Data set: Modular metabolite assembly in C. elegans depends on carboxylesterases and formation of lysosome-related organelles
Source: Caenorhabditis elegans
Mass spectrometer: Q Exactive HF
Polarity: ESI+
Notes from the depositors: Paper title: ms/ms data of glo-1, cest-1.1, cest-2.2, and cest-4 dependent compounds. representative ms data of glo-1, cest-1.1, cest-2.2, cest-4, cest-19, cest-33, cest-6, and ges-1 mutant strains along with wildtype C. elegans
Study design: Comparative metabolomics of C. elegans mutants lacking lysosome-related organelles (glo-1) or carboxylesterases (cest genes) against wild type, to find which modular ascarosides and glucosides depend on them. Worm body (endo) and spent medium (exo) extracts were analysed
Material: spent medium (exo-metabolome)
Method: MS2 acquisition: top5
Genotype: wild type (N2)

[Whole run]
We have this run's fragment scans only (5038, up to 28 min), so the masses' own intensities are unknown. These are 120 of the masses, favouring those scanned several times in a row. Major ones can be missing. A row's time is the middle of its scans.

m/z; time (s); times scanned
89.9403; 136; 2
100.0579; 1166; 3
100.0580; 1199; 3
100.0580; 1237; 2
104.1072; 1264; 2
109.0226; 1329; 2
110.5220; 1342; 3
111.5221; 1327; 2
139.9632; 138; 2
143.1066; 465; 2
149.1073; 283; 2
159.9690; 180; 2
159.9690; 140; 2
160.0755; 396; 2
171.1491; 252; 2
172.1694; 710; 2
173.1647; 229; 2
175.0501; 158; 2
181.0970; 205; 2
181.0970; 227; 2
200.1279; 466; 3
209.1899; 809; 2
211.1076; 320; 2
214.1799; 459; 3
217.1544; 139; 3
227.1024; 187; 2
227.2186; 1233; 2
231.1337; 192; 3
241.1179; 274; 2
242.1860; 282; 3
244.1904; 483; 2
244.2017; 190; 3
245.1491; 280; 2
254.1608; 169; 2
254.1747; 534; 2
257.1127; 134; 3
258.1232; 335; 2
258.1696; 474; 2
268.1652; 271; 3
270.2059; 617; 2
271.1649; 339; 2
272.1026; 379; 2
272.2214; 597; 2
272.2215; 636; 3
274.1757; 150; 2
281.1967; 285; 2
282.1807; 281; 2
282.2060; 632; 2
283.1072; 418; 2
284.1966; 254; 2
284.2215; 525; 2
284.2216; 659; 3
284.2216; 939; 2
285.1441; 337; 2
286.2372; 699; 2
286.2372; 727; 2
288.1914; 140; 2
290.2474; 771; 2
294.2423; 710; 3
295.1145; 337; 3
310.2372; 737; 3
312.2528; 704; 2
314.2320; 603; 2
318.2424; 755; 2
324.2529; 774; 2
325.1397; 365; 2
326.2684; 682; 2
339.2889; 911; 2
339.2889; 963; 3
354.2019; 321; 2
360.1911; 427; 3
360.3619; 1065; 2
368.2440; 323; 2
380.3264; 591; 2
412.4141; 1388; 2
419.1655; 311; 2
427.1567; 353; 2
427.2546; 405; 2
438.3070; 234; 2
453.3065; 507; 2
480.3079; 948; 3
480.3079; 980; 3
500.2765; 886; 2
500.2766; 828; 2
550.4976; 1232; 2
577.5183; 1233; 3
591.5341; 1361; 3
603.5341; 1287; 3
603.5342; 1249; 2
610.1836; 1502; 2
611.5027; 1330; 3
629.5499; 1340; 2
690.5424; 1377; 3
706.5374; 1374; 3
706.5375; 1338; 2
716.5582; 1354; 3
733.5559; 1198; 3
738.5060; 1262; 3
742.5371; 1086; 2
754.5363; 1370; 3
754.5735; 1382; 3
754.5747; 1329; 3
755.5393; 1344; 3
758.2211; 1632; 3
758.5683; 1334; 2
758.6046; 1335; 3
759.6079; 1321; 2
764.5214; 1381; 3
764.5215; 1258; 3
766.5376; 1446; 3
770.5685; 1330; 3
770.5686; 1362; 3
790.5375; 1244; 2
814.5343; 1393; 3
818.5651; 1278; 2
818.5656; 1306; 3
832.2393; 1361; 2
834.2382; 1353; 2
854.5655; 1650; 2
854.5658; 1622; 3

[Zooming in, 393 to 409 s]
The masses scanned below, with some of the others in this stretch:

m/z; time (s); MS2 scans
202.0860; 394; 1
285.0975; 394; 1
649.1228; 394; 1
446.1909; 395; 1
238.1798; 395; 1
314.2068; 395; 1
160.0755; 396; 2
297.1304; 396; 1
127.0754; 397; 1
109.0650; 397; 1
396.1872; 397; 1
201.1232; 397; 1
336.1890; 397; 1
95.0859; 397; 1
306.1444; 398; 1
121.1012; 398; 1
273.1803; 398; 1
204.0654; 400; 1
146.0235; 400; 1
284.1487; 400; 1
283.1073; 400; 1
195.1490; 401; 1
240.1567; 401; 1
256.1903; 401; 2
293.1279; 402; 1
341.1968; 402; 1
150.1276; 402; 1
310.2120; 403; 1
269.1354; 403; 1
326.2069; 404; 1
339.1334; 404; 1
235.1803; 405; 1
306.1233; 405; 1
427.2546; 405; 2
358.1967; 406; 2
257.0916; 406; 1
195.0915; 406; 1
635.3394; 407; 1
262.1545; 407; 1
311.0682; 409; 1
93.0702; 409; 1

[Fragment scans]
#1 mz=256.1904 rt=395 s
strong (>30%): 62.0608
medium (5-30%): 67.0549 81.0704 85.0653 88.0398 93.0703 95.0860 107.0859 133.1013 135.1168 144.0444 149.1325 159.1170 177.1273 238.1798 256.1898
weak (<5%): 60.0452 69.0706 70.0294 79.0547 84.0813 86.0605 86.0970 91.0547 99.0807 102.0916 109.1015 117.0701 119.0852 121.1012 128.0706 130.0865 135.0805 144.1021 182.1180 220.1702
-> A weak lead: NAE 12:2;O, C14H25NO3, [M+H]+.
Fragment ions:
62.0608: C2H8NO+
67.0549: C5H7+
70.0294: C3H4NO+
79.0547: C6H7+
81.0704: C6H9+
85.0653: C5H9O+
88.0398: C3H6NO2+
93.0703: C7H9+
95.0860: C7H11+
107.0859: C8H11+
119.0852: C9H11+
133.1013: C10H13+
135.1168: C10H15+
144.1021: C7H14NO2+
149.1325: C11H17+
159.1170: C12H15+
177.1273: C12H17O+
220.1702: C14H22NO+ (loss of 2 H2O)
256.1898: precursor

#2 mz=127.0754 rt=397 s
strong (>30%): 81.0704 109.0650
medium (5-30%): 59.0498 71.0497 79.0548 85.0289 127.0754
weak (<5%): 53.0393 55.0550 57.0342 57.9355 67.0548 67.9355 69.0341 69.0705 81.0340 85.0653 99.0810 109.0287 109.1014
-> C7H11O2+; most likely C7H10O2 as [M+H]+. No structure assigned.
Fragment ions:
59.0498: C3H7O+ (loss of C4H4O)
71.0497: C4H7O+ (loss of C3H4O)
79.0548: C6H7+ (loss of CH4O2)
81.0704: C6H9+ (loss of CH2O2)
85.0289: C4H5O2+ (loss of C3H6)
109.0650: C7H9O+ (loss of H2O)
127.0754: precursor

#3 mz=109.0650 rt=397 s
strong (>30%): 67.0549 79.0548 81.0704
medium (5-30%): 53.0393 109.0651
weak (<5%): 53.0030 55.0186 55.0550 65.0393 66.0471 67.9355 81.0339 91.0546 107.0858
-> Comes out with scan 2, and together they fit one molecule, C7H10O2, as [M+H]+ there and [M+H-H2O]+ here. The ion is then C7H9O+.
Fragment ions:
53.0393: C4H5+ (loss of C3H4O)
67.0549: C5H7+ (loss of C2H2O)
79.0548: C6H7+ (loss of CH2O)
81.0704: C6H9+ (loss of CO)
109.0651: precursor

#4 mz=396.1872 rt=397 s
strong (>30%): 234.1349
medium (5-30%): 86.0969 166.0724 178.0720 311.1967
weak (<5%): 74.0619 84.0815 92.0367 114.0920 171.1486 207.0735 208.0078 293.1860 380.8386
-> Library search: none. Formula candidates: C17H26N5O6+, score 0.24. Neutral losses: C6H10O5 to 234.1349. Low-mass fragments fit 166.0724 C6H8N5O+, 86.0969 C5H12N+.

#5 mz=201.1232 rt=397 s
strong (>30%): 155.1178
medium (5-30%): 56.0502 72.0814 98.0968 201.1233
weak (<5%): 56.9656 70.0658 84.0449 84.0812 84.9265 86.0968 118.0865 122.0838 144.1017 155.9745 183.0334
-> The ion is C9H17N2O3+. Likely class: Carboxylic acids and derivatives.
Fragment ions:
56.0502: C3H6N+
72.0814: C4H10N+
84.0812: C5H10N+
98.0968: C6H12N+
155.1178: C8H15N2O+ (loss of CH2O2)
201.1233: precursor

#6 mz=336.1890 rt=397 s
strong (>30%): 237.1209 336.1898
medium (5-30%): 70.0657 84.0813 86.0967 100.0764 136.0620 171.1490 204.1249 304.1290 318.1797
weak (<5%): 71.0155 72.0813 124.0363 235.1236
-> Best ion formula, uncertain: C15H27N3NaO4+.
Fragment ions:
70.0657: C4H8N+
72.0813: C4H10N+
84.0813: C5H10N+
86.0967: C5H12N+
100.0764: C5H10NO+
171.1490: C9H19N2O+
237.1209: C10H18N2NaO3+ (loss of C5H9NO)
318.1797: C15H25N3NaO3+ (loss of H2O)
336.1898: precursor
Ranked candidates for C15H27N3O4 [M+Na]+:
0.16 Val-Val-Pro, CC(C)C(N)C(=O)NC(C(=O)N1CCCC1C(=O)O)C(C)C
0.06 Val-Pro-Val, CC(C)C(N)C(=O)N1CCCC1C(=O)NC(C(=O)O)C(C)C
0.78 not listed

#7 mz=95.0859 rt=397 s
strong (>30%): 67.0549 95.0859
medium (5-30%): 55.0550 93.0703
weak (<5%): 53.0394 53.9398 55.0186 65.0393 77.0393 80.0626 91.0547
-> The ion is C7H11+.
Fragment ions:
53.0394: C4H5+ (loss of C3H6)
55.0550: C4H7+ (loss of C3H4)
65.0393: C5H5+ (loss of C2H6)
67.0549: C5H7+ (loss of C2H4)
95.0859: precursor
Ranked candidates for C7H12O [M+H-H2O]+:
0.13 2E,4Z-Heptadien-1-ol, CCC=CC=CCO
0.87 not listed

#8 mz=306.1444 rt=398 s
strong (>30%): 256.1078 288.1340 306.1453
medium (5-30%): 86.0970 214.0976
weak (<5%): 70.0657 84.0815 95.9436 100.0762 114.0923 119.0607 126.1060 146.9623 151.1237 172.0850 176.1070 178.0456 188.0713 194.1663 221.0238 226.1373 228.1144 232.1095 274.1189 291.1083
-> Best ion formula, uncertain: C15H20N3O4+.
Fragment ions:
86.0970: C5H12N+
214.0976: C12H12N3O+ (loss of C3H8O3)
228.1144: C13H14N3O+ (loss of C2H6O3)
256.1078: C14H14N3O2+
306.1453: precursor

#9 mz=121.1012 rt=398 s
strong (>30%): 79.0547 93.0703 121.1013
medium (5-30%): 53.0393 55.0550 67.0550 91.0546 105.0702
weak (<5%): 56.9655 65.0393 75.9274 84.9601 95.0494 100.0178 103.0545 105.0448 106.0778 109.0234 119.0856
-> The ion is C9H13+.
Fragment ions:
53.0393: C4H5+ (loss of C5H8)
55.0550: C4H7+ (loss of C5H6)
67.0550: C5H7+ (loss of C4H6)
79.0547: C6H7+ (loss of C3H6)
91.0546: C7H7+ (loss of C2H6)
93.0703: C7H9+ (loss of C2H4)
105.0702: C8H9+ (loss of CH4)
121.1013: precursor

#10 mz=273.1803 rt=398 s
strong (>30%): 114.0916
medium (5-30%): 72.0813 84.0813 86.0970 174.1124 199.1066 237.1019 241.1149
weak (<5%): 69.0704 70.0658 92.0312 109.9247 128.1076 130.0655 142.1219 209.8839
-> C13H25N2O4+; most likely C13H24N2O4 as [M+H]+. No structure assigned. Likely class: Carboxylic acids and derivatives.
Fragment ions:
70.0658: C4H8N+
72.0813: C4H10N+
84.0813: C5H10N+
86.0970: C5H12N+
114.0916: C6H12NO+
128.1076: C7H14NO+
174.1124: C8H16NO3+ (loss of C5H9NO)

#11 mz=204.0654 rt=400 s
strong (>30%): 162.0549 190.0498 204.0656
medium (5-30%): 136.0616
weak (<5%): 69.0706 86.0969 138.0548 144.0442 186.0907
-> C11H10NO3+; most likely C11H9NO3 as [M+H]+. No structure assigned.
Fragment ions:
162.0549: C9H8NO2+ (loss of C2H2O)
190.0498: C10H8NO3+ (loss of CH2)
204.0656: precursor
Ranked candidates for C11H9NO3 [M+H]+:
0.21 methyl 4-oxo-1H-quinoline-2-carboxylate, COC(=O)c1cc(=O)c2ccccc2[nH]1
0.79 not listed

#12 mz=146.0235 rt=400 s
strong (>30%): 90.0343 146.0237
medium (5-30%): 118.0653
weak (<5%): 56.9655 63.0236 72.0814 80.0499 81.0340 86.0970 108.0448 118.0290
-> The ion is C8H4NO2+.
Fragment ions:
90.0343: C6H4N+ (loss of C2O2)
146.0237: precursor

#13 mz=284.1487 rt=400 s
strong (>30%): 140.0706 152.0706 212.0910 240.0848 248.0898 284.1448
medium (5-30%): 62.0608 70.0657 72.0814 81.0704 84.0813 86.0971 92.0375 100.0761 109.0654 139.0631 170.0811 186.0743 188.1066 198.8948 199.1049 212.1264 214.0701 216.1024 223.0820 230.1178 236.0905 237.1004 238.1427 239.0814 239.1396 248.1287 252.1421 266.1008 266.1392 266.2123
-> Best ion formula, uncertain: C14H22NO5+.
Fragment ions:
62.0608: C2H8NO+
70.0657: C4H8N+
72.0814: C4H10N+
81.0704: C6H9+
84.0813: C5H10N+
86.0971: C5H12N+
100.0761: C5H10NO+
109.0654: C7H9O+
139.0631: C7H9NO2+•
140.0706: C7H10NO2+
152.0706: C8H10NO2+
170.0811: C8H12NO3+
188.1066: C12H14NO+
216.1024: C13H14NO2+
230.1178: C14H16NO2+ (loss of 3 H2O)
248.1287: C14H18NO3+ (loss of 2 H2O)
266.1392: C14H20NO4+ (loss of H2O)

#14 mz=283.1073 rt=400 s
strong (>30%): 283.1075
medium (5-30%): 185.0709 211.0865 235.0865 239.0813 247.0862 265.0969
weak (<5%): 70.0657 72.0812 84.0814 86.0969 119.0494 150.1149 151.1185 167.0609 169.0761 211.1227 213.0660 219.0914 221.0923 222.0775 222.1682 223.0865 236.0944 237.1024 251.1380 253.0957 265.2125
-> C16H15N2O3+; most likely C16H14N2O3 as [M+H]+. No structure assigned.
Fragment ions:
70.0657: C4H8N+
119.0494: C8H7O+
167.0609: C11H7N2+
169.0761: C11H9N2+
185.0709: C11H9N2O+ (loss of C5H6O2)
211.0865: C13H11N2O+ (loss of C3H4O2)
211.1227: C14H15N2+ (loss of C2O3)
213.0660: C12H9N2O2+ (loss of C4H6O)
223.0865: C14H11N2O+ (loss of C2H4O2)
235.0865: C15H11N2O+ (loss of CH4O2)
237.1024: C15H13N2O+ (loss of CH2O2)
239.0813: C14H11N2O2+ (loss of C2H4O)
283.1075: precursor

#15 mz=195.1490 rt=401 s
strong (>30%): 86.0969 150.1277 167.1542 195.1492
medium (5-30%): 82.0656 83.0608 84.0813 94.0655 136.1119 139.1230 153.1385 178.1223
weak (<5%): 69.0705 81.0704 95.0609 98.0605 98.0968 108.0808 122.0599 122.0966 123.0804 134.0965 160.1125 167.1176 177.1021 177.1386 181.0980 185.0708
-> The ion is C11H19N2O+.
Fragment ions:
82.0656: C5H8N+
83.0608: C4H7N2+
84.0813: C5H10N+
86.0969: C5H12N+
94.0655: C6H8N+
136.1119: C9H14N+ (loss of C2H5NO)
139.1230: C8H15N2+ (loss of C3H4O)
150.1277: C10H16N+ (loss of CH3NO)
153.1385: C9H17N2+ (loss of C2H2O)
167.1542: C10H19N2+ (loss of CO)
178.1223: C11H16NO+ (loss of NH3)
195.1492: precursor

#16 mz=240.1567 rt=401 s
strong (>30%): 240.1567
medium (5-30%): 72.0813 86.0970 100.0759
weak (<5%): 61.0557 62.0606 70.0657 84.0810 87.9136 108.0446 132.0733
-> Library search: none. Formula candidates: C11H23NNaO3+, score 0.15. Low-mass fragments fit 100.0759 C5H10NO+, 86.0970 C5H12N+, 84.0810 C5H10N+, 72.0813 C4H10N+, 70.0657 C4H8N+, 62.0606 C2H8NO+. Commonly read as 86.0970 (leucine or isoleucine immonium), 84.0810 (lysine or pipecolate immonium), 70.0657 (proline immonium), though other structures fit.

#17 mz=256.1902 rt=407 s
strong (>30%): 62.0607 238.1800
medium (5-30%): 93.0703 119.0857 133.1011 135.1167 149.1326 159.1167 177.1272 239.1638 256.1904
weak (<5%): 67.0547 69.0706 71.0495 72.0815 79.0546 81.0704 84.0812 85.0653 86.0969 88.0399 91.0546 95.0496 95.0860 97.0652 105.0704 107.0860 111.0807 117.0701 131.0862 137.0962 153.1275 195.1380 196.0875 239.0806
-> Likely the lipid NAE 12:2;O (C14H25NO3, [M+H]+).
Fragment ions:
62.0607: C2H8NO+
93.0703: C7H9+
97.0652: C6H9O+
111.0807: C7H11O+
119.0857: C9H11+
133.1011: C10H13+
135.1167: C10H15+
137.0962: C9H13O+
149.1326: C11H17+
159.1167: C12H15+
177.1272: C12H17O+
238.1800: C14H24NO2+ (loss of H2O)
256.1904: precursor

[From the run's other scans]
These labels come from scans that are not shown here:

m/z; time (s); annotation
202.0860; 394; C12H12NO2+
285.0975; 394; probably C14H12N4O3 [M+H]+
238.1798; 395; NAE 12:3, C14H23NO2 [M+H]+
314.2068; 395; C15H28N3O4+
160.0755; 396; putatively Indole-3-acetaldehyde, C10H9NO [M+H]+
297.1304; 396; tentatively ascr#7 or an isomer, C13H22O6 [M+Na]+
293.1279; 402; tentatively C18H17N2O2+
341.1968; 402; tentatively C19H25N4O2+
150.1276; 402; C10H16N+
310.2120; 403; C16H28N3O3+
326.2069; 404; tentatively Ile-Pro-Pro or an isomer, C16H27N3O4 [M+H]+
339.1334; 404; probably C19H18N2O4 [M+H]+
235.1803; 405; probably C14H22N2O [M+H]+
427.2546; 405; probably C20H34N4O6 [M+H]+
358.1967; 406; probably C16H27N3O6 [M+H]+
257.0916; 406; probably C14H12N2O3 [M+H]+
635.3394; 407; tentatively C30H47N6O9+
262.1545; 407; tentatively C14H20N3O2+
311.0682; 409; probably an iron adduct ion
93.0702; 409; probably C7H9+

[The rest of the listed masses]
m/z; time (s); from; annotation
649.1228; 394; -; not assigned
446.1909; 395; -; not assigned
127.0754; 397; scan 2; probably C7H10O2 [M+H]+
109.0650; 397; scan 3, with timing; probably [M+H-H2O]+ of the molecule that gives 127.0754 (C7H10O2)
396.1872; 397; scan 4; not assigned
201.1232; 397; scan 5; C9H17N2O3+
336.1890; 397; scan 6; tentatively C15H27N3NaO4+
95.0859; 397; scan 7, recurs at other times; C7H11+ (perhaps background, or a peak's tail)
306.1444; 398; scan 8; tentatively C15H20N3O4+
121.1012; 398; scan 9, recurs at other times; C9H13+ (perhaps background, or a peak's tail)
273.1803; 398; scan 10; probably C13H24N2O4 [M+H]+
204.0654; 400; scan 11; probably C11H9NO3 [M+H]+
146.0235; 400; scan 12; C8H4NO2+
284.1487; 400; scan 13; tentatively C14H22NO5+
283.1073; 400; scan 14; probably C16H14N2O3 [M+H]+
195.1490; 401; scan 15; C11H19N2O+
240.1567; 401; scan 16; not assigned
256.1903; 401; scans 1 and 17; likely NAE 12:2;O, C14H25NO3 [M+H]+
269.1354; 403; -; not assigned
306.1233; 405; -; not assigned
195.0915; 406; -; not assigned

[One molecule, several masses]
- At 397 s, 2 masses probably come from one molecule, C7H10O2: 127.0754 [M+H]+ and 109.0650 [M+H-H2O]+.